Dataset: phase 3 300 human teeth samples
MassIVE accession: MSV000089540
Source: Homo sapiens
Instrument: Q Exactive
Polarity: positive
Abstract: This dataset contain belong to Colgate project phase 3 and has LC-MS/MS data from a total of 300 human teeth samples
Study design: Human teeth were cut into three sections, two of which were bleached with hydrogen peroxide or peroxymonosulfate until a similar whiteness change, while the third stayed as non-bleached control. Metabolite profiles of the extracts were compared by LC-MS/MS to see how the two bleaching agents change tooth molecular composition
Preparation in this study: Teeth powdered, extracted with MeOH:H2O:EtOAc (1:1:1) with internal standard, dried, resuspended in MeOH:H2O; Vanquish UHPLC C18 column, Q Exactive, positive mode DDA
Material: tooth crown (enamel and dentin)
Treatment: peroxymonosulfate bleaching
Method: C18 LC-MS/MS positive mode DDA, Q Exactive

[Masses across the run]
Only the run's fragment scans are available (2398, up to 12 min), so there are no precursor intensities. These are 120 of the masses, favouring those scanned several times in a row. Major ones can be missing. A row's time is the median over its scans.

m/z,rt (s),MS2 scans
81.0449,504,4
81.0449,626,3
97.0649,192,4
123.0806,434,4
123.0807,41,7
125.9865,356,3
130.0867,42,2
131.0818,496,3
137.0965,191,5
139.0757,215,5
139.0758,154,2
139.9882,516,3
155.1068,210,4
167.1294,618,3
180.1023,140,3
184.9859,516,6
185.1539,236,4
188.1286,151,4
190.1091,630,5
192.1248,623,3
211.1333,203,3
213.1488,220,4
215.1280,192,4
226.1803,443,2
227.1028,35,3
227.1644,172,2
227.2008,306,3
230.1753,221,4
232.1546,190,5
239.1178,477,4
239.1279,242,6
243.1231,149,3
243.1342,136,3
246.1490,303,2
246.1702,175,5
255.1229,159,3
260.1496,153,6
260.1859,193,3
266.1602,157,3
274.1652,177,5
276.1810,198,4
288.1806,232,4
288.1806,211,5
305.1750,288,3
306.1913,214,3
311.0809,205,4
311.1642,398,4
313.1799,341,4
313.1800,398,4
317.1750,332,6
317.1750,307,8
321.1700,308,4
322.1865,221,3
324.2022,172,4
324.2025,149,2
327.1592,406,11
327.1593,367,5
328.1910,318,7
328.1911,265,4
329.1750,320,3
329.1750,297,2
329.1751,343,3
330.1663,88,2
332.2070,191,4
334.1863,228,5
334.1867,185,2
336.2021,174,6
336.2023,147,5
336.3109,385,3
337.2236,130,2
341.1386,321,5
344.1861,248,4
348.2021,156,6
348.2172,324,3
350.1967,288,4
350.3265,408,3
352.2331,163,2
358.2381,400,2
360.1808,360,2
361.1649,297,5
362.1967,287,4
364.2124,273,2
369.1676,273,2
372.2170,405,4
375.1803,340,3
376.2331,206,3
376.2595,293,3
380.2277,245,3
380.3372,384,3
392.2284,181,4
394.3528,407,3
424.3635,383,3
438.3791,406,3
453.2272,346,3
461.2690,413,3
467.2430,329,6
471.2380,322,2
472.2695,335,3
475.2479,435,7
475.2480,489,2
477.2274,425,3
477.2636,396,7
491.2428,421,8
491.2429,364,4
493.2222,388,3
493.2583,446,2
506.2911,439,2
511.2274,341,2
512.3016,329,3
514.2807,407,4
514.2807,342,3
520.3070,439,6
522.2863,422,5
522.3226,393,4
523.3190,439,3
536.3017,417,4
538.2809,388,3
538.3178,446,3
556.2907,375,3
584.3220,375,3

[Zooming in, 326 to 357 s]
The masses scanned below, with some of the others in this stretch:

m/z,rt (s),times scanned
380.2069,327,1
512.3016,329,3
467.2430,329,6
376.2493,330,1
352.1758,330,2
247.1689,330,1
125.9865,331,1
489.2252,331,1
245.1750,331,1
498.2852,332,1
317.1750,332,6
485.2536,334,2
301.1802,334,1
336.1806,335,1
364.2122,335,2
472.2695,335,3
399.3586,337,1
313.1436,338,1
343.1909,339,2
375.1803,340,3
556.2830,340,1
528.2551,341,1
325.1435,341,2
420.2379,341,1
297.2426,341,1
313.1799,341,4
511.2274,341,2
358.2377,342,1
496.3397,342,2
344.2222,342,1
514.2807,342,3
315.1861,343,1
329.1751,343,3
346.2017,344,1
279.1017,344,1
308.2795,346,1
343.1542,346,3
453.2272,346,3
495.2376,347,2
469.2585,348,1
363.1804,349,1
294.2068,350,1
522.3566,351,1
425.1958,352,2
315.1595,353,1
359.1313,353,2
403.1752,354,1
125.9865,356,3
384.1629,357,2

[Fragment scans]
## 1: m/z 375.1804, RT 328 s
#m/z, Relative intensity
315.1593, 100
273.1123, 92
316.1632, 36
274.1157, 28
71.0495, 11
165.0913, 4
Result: Likely formula C21H26O6 ([M+H]+, ion C21H27O6+). Confidence 0.98.
Peaks: 71.0495 = C4H7O+; 273.1123 = C16H17O4+; 315.1593 = C19H23O4+

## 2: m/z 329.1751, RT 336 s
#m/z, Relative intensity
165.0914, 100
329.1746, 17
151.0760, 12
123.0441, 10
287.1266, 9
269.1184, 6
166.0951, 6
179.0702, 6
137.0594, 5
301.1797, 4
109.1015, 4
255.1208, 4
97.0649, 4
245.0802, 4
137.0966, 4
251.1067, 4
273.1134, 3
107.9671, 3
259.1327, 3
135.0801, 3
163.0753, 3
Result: Composition C20H25O4+; not identified further. Confidence 1.00.
Peaks: 97.0649 = C6H9O+; 109.1015 = C8H13+; 123.0441 = C7H7O2+; 137.0594 = C8H9O2+; 151.0760 = C9H11O2+; 165.0914 = C10H13O2+; 179.0702 = C10H11O3+; 269.1184 = C17H17O3+; 301.1797 = C19H25O3+; 329.1746 = C20H25O4+ precursor

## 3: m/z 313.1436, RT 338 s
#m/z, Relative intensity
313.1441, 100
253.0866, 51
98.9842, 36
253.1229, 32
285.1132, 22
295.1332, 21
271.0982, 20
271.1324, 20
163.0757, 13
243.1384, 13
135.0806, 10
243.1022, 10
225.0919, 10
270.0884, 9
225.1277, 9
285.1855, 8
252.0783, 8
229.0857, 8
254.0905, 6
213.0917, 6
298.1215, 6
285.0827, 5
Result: Composition C19H21O4+; not identified further. Confidence 1.00.
Peaks: 135.0806 = C9H11O+; 163.0757 = C10H11O2+; 213.0917 = C14H13O2+; 225.0919 = C15H13O2+; 225.1277 = C16H17O+; 229.0857 = C14H13O3+; 243.1022 = C15H15O3+; 243.1384 = C16H19O2+; 252.0783 = C16H12O3+•; 253.0866 = C16H13O3+; 253.1229 = C17H17O2+; 270.0884 = C16H14O4+•; 271.0982 = C16H15O4+; 271.1324 = C17H19O3+; 285.1132 = C17H17O4+; 295.1332 = C19H19O3+; 298.1215 = C18H18O4+•; 313.1441 = C19H21O4+ precursor

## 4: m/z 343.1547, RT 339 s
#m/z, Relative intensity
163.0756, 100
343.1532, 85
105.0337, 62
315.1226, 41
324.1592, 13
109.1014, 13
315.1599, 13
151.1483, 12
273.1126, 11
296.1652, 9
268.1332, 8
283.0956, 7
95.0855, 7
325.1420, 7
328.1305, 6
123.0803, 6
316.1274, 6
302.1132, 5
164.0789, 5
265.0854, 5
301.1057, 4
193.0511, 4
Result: Composition C20H23O5+; not identified further. Confidence 0.95.
Peaks: 95.0855 = C7H11+; 105.0337 = C7H5O+; 109.1014 = C8H13+; 163.0756 = C10H11O2+; 265.0854 = C17H13O3+; 273.1126 = C16H17O4+; 315.1226 = C18H19O5+; 315.1599 = C19H23O4+; 343.1532 = C20H23O5+ precursor

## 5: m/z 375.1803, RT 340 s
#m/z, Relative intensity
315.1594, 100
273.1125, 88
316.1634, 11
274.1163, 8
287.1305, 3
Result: Likely formula C21H26O6 ([M+H]+, ion C21H27O6+). Confidence 0.99.
Peaks: 273.1125 = C16H17O4+; 315.1594 = C19H23O4+

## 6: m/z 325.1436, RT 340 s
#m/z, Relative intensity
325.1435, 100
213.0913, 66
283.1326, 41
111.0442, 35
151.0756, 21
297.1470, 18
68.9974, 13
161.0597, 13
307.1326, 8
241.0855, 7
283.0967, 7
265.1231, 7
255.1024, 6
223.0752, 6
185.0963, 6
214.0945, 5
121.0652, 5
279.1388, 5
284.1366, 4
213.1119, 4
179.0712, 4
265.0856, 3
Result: Composition C20H21O4+; not identified further. Confidence 1.00.
Peaks: 68.9974 = C3HO2+; 111.0442 = C6H7O2+; 121.0652 = C8H9O+; 151.0756 = C9H11O2+; 161.0597 = C10H9O2+; 179.0712 = C10H11O3+; 185.0963 = C13H13O+; 213.0913 = C14H13O2+; 223.0752 = C15H11O2+; 241.0855 = C15H13O3+; 255.1024 = C16H15O3+; 265.0856 = C17H13O3+; 265.1231 = C18H17O2+; 279.1388 = C19H19O2+; 283.0967 = C17H15O4+; 283.1326 = C18H19O3+; 307.1326 = C20H19O3+; 325.1435 = C20H21O4+ precursor

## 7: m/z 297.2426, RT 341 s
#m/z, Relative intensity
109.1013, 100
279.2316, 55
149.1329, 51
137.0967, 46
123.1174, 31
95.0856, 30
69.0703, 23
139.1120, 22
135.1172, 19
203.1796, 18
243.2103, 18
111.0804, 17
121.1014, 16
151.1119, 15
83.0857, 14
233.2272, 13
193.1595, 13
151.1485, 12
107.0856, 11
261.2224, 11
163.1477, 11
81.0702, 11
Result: Composition C18H33O3+; not identified further. Confidence 1.00.
Peaks: 69.0703 = C5H9+; 81.0702 = C6H9+; 83.0857 = C6H11+; 95.0856 = C7H11+; 107.0856 = C8H11+; 109.1013 = C8H13+; 111.0804 = C7H11O+; 121.1014 = C9H13+; 123.1174 = C9H15+; 135.1172 = C10H15+; 137.0967 = C9H13O+; 139.1120 = C9H15O+; 149.1329 = C11H17+; 151.1119 = C10H15O+; 151.1485 = C11H19+; 163.1477 = C12H19+; 193.1595 = C13H21O+; 203.1796 = C15H23+; 233.2272 = C17H29+; 243.2103 = C18H27+; 261.2224 = C18H29O+; 279.2316 = C18H31O2+

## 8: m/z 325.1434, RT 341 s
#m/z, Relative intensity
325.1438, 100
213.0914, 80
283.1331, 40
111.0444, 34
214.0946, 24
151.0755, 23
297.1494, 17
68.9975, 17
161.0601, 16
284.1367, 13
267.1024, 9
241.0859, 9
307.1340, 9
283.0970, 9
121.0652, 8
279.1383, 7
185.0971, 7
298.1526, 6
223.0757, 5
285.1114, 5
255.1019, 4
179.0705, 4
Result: Composition C20H21O4+; not identified further. Confidence 1.00.
Peaks: 68.9975 = C3HO2+; 111.0444 = C6H7O2+; 121.0652 = C8H9O+; 151.0755 = C9H11O2+; 161.0601 = C10H9O2+; 179.0705 = C10H11O3+; 185.0971 = C13H13O+; 213.0914 = C14H13O2+; 223.0757 = C15H11O2+; 241.0859 = C15H13O3+; 255.1019 = C16H15O3+; 267.1024 = C17H15O3+; 279.1383 = C19H19O2+; 283.0970 = C17H15O4+; 283.1331 = C18H19O3+; 285.1114 = C17H17O4+; 297.1494 = C19H21O3+; 307.1340 = C20H19O3+; 325.1438 = C20H21O4+ precursor

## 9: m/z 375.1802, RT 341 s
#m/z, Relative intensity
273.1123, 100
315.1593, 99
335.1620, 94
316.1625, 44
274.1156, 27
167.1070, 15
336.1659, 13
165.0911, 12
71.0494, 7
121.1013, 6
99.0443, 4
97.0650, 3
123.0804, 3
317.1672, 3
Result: Likely formula C21H26O6 ([M+H]+, ion C21H27O6+). Confidence 0.93.
Peaks: 71.0494 = C4H7O+; 121.1013 = C9H13+; 165.0911 = C10H13O2+; 167.1070 = C10H15O2+; 273.1123 = C16H17O4+; 315.1593 = C19H23O4+

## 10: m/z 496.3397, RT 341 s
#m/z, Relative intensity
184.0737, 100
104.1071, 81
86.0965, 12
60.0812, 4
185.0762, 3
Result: Lipid: LPC 16:0 (C24H50NO7P, [M+H]+). The spectrum gives chain length, not branching or attachment site.
Peaks: 86.0965 = C5H12N+; 104.1071 = C5H14NO+; 184.0737 = C5H15NO4P+

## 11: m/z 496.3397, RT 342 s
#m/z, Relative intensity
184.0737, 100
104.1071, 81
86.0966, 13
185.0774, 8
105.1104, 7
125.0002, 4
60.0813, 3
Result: Lipid: LPC 16:0 (C24H50NO7P, [M+H]+). Branching and the place of the chain on the backbone are not determined.
Peaks: 86.0966 = C5H12N+; 104.1071 = C5H14NO+; 184.0737 = C5H15NO4P+

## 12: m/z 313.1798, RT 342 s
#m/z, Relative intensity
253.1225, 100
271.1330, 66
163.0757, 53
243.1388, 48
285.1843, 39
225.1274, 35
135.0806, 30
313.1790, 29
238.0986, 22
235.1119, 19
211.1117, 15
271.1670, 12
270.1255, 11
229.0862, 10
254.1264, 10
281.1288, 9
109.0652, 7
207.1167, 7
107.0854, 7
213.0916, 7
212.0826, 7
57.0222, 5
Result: Composition C20H25O3+; not identified further. Confidence 1.00. Likely class: Prenol lipids.
Peaks: 107.0854 = C8H11+; 109.0652 = C7H9O+; 135.0806 = C9H11O+; 163.0757 = C10H11O2+; 207.1167 = C16H15+; 211.1117 = C15H15O+; 213.0916 = C14H13O2+; 225.1274 = C16H17O+; 229.0862 = C14H13O3+; 235.1119 = C17H15O+; 238.0986 = C16H14O2+•; 243.1388 = C16H19O2+; 253.1225 = C17H17O2+; 270.1255 = C17H18O3+•; 271.1330 = C17H19O3+; 285.1843 = C19H25O2+; 313.1790 = C20H25O3+ precursor

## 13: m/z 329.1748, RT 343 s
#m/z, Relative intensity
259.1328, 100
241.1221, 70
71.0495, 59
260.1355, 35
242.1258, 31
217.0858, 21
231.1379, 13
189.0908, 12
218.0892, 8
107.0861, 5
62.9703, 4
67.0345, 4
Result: Likely formula C20H24O4 ([M+H]+, ion C20H25O4+). Confidence 0.88.
Peaks: 71.0495 = C4H7O+; 107.0861 = C8H11+; 189.0908 = C12H13O2+; 217.0858 = C13H13O3+; 231.1379 = C15H19O2+; 241.1221 = C16H17O2+; 259.1328 = C16H19O3+

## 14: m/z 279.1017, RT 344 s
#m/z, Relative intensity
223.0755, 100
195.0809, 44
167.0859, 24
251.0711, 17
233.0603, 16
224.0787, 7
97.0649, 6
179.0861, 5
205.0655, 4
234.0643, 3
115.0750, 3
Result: Composition C18H15O3+; not identified further. Confidence 1.00.
Peaks: 97.0649 = C6H9O+; 167.0859 = C13H11+; 179.0861 = C14H11+; 195.0809 = C14H11O+; 223.0755 = C15H11O2+; 233.0603 = C16H9O2+; 251.0711 = C16H11O3+

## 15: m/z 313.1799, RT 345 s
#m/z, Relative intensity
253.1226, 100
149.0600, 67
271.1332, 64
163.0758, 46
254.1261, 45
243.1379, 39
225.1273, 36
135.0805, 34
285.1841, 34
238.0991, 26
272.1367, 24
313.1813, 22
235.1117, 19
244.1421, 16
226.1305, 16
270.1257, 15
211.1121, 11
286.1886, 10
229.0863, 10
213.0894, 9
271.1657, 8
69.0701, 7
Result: Likely formula C20H24O3 ([M+H]+, ion C20H25O3+). Confidence 0.93.
Peaks: 69.0701 = C5H9+; 135.0805 = C9H11O+; 149.0600 = C9H9O2+; 163.0758 = C10H11O2+; 211.1121 = C15H15O+; 225.1273 = C16H17O+; 229.0863 = C14H13O3+; 235.1117 = C17H15O+; 238.0991 = C16H14O2+•; 243.1379 = C16H19O2+; 253.1226 = C17H17O2+; 270.1257 = C17H18O3+•; 271.1332 = C17H19O3+; 313.1813 = C20H25O3+ precursor

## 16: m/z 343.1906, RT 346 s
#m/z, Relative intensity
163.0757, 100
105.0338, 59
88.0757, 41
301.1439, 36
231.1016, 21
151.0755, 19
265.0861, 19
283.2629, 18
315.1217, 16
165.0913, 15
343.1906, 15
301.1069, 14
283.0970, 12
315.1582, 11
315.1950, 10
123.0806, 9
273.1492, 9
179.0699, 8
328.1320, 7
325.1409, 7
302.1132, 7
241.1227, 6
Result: Composition C21H27O4+; not identified further. Confidence 0.94.
Peaks: 105.0338 = C7H5O+; 151.0755 = C9H11O2+; 163.0757 = C10H11O2+; 165.0913 = C10H13O2+; 179.0699 = C10H11O3+; 231.1016 = C14H15O3+; 241.1227 = C16H17O2+; 273.1492 = C17H21O3+; 301.1439 = C18H21O4+; 315.1950 = C20H27O3+; 343.1906 = C21H27O4+ precursor

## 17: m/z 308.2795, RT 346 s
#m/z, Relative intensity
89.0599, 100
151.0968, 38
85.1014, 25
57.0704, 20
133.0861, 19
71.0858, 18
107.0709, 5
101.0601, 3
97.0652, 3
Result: Likely formula C16H34O4 ([M+NH4]+, ion C16H38NO4+). Confidence 0.95.
Peaks: 57.0704 = C4H9+; 71.0858 = C5H11+; 85.1014 = C6H13+; 107.0709 = C4H11O3+; 151.0968 = C6H15O4+
Candidates for C16H34O4 [M+NH4]+, with the chance of each: 2-[2-(2-decoxyethoxy)ethoxy]ethanol, CCCCCCCCCCOCCOCCOCCO 49%; 2-[2-[2-(8-methylnonoxy)ethoxy]ethoxy]ethanol, CC(C)CCCCCCCOCCOCCOCCO 14%; 2-[2-[2-(3-methylnonoxy)ethoxy]ethoxy]ethanol, CCCCCCC(C)CCOCCOCCOCCO 6%; 2-[2-[2-(7-methylnonoxy)ethoxy]ethoxy]ethanol, CCC(C)CCCCCCOCCOCCOCCO 4%; other 27%

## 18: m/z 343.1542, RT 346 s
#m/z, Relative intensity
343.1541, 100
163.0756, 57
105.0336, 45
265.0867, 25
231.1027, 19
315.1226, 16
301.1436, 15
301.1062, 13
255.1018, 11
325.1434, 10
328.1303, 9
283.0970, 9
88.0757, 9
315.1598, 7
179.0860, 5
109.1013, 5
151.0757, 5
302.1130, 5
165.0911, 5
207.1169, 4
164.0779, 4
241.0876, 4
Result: Composition C20H23O5+; not identified further. Confidence 0.99.
Peaks: 105.0336 = C7H5O+; 109.1013 = C8H13+; 151.0757 = C9H11O2+; 163.0756 = C10H11O2+; 165.0911 = C10H13O2+; 179.0860 = C14H11+; 207.1169 = C16H15+; 231.1027 = C14H15O3+; 241.0876 = C15H13O3+; 255.1018 = C16H15O3+; 265.0867 = C17H13O3+; 283.0970 = C17H15O4+; 301.1436 = C18H21O4+; 315.1226 = C18H19O5+; 315.1598 = C19H23O4+; 325.1434 = C20H21O4+; 328.1303 = C19H20O5+•; 343.1541 = C20H23O5+ precursor

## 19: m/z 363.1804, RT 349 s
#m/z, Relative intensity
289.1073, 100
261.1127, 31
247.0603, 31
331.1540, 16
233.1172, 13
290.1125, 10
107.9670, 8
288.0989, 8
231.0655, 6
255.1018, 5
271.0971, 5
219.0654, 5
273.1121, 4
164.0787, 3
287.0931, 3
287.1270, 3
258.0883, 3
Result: Likely formula C20H26O6 ([M+H]+, ion C20H27O6+). Confidence 0.96.
Peaks: 219.0654 = C12H11O4+; 231.0655 = C13H11O4+; 233.1172 = C14H17O3+; 247.0603 = C13H11O5+; 261.1127 = C15H17O4+; 289.1073 = C16H17O5+; 331.1540 = C19H23O5+

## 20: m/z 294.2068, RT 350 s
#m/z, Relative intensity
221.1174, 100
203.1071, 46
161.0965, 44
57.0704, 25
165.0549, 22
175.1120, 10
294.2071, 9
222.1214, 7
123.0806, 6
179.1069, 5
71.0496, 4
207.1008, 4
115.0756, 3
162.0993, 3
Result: Composition C17H28NO3+; not identified further. Confidence 1.00.
Peaks: 57.0704 = C4H9+; 71.0496 = C4H7O+; 161.0965 = C11H13O+; 165.0549 = C9H9O3+; 175.1120 = C12H15O+; 179.1069 = C11H15O2+; 221.1174 = C13H17O3+; 294.2071 = C17H28NO3+ precursor

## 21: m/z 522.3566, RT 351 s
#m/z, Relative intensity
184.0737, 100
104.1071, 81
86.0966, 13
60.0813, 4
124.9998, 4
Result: Level 3: LPC 18:1 | C26H52NO7P | [M+H]+.
Peaks: 60.0813 = C3H10N+; 86.0966 = C5H12N+; 104.1071 = C5H14NO+; 184.0737 = C5H15NO4P+

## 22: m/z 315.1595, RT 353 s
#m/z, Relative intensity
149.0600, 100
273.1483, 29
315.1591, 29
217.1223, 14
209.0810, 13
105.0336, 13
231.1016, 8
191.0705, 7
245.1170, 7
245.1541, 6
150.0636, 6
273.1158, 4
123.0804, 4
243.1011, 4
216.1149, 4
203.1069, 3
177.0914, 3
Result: Composition C19H23O4+; not identified further. Confidence 0.96.
Peaks: 105.0336 = C7H5O+; 149.0600 = C9H9O2+; 191.0705 = C11H11O3+; 209.0810 = C11H13O4+; 217.1223 = C14H17O2+; 231.1016 = C14H15O3+; 245.1170 = C15H17O3+; 245.1541 = C16H21O2+; 273.1483 = C17H21O3+; 315.1591 = C19H23O4+ precursor

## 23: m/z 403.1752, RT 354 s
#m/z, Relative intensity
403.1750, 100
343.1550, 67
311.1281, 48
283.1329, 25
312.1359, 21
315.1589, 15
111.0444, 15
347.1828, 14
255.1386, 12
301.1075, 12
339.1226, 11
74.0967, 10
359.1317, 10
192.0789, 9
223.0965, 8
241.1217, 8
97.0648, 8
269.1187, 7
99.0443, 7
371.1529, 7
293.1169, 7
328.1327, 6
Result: Likely formula C22H26O7 ([M+H]+, ion C22H27O7+). Confidence 0.92.
Peaks: 97.0648 = C6H9O+; 99.0443 = C5H7O2+; 111.0444 = C6H7O2+; 192.0789 = C11H12O3+•; 223.0965 = C12H15O4+; 241.1217 = C16H17O2+; 255.1386 = C17H19O2+; 269.1187 = C17H17O3+; 283.1329 = C18H19O3+; 293.1169 = C19H17O3+; 301.1075 = C17H17O5+; 311.1281 = C19H19O4+; 312.1359 = C19H20O4+•; 315.1589 = C19H23O4+; 339.1226 = C20H19O5+; 343.1550 = C20H23O5+; 403.1750 = C22H27O7+ precursor

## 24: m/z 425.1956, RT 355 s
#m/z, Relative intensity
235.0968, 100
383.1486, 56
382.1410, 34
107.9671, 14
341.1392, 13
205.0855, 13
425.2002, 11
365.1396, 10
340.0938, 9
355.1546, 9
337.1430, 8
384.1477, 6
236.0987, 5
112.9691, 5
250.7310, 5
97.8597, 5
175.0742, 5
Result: Best ion formula, uncertain: C25H29O6+. This ion alone may not settle the call. Confidence 0.51.
Peaks: 205.0855 = C12H13O3+; 235.0968 = C13H15O4+; 337.1430 = C21H21O4+; 341.1392 = C20H21O5+; 355.1546 = C21H23O5+; 365.1396 = C22H21O5+; 382.1410 = C22H22O6+•; 383.1486 = C22H23O6+; 425.2002 = C25H29O6+ precursor

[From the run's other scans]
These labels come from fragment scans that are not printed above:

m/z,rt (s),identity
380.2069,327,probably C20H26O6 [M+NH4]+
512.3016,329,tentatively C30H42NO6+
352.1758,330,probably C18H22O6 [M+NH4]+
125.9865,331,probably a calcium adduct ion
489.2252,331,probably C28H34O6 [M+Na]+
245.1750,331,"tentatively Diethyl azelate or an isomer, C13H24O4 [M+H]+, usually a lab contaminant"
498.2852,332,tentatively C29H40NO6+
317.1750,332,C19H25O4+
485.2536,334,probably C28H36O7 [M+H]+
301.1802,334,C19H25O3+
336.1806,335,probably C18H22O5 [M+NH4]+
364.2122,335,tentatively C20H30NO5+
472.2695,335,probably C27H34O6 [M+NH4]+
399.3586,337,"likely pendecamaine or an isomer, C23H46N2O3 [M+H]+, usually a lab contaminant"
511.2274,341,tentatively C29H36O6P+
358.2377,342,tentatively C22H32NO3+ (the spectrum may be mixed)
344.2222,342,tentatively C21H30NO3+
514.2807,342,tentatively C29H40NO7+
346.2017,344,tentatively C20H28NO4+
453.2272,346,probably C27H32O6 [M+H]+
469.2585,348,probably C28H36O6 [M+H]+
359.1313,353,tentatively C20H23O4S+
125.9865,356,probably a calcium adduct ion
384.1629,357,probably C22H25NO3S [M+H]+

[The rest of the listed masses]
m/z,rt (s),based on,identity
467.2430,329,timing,probably [M+H]+ of the molecule that gives 489.2252 (C28H34O6)
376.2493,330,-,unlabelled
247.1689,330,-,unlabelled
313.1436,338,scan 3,C19H21O4+
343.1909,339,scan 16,C21H27O4+
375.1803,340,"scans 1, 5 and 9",probably C21H26O6 [M+H]+
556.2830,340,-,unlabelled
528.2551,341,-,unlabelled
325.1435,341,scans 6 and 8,C20H21O4+
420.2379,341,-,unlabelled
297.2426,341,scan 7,C18H33O3+
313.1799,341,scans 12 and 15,probably C20H24O3 [M+H]+
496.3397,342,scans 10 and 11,"LPC 16:0, C24H50NO7P [M+H]+"
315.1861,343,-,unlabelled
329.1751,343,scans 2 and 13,probably C20H24O4 [M+H]+
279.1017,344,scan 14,C18H15O3+
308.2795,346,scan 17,probably C16H34O4 [M+NH4]+
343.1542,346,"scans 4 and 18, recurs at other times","C20H23O5+ (perhaps background, or a peak's tail)"
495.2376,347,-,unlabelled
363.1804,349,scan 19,probably C20H26O6 [M+H]+
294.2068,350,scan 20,C17H28NO3+
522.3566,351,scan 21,"LPC 18:1, C26H52NO7P [M+H]+"
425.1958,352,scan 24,tentatively C25H29O6+
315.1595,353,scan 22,C19H23O4+
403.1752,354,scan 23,probably C22H26O7 [M+H]+

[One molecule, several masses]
- At 331 s, 2 masses probably come from one molecule, C28H34O6: 489.2252 [M+Na]+ and 467.2430 [M+H]+.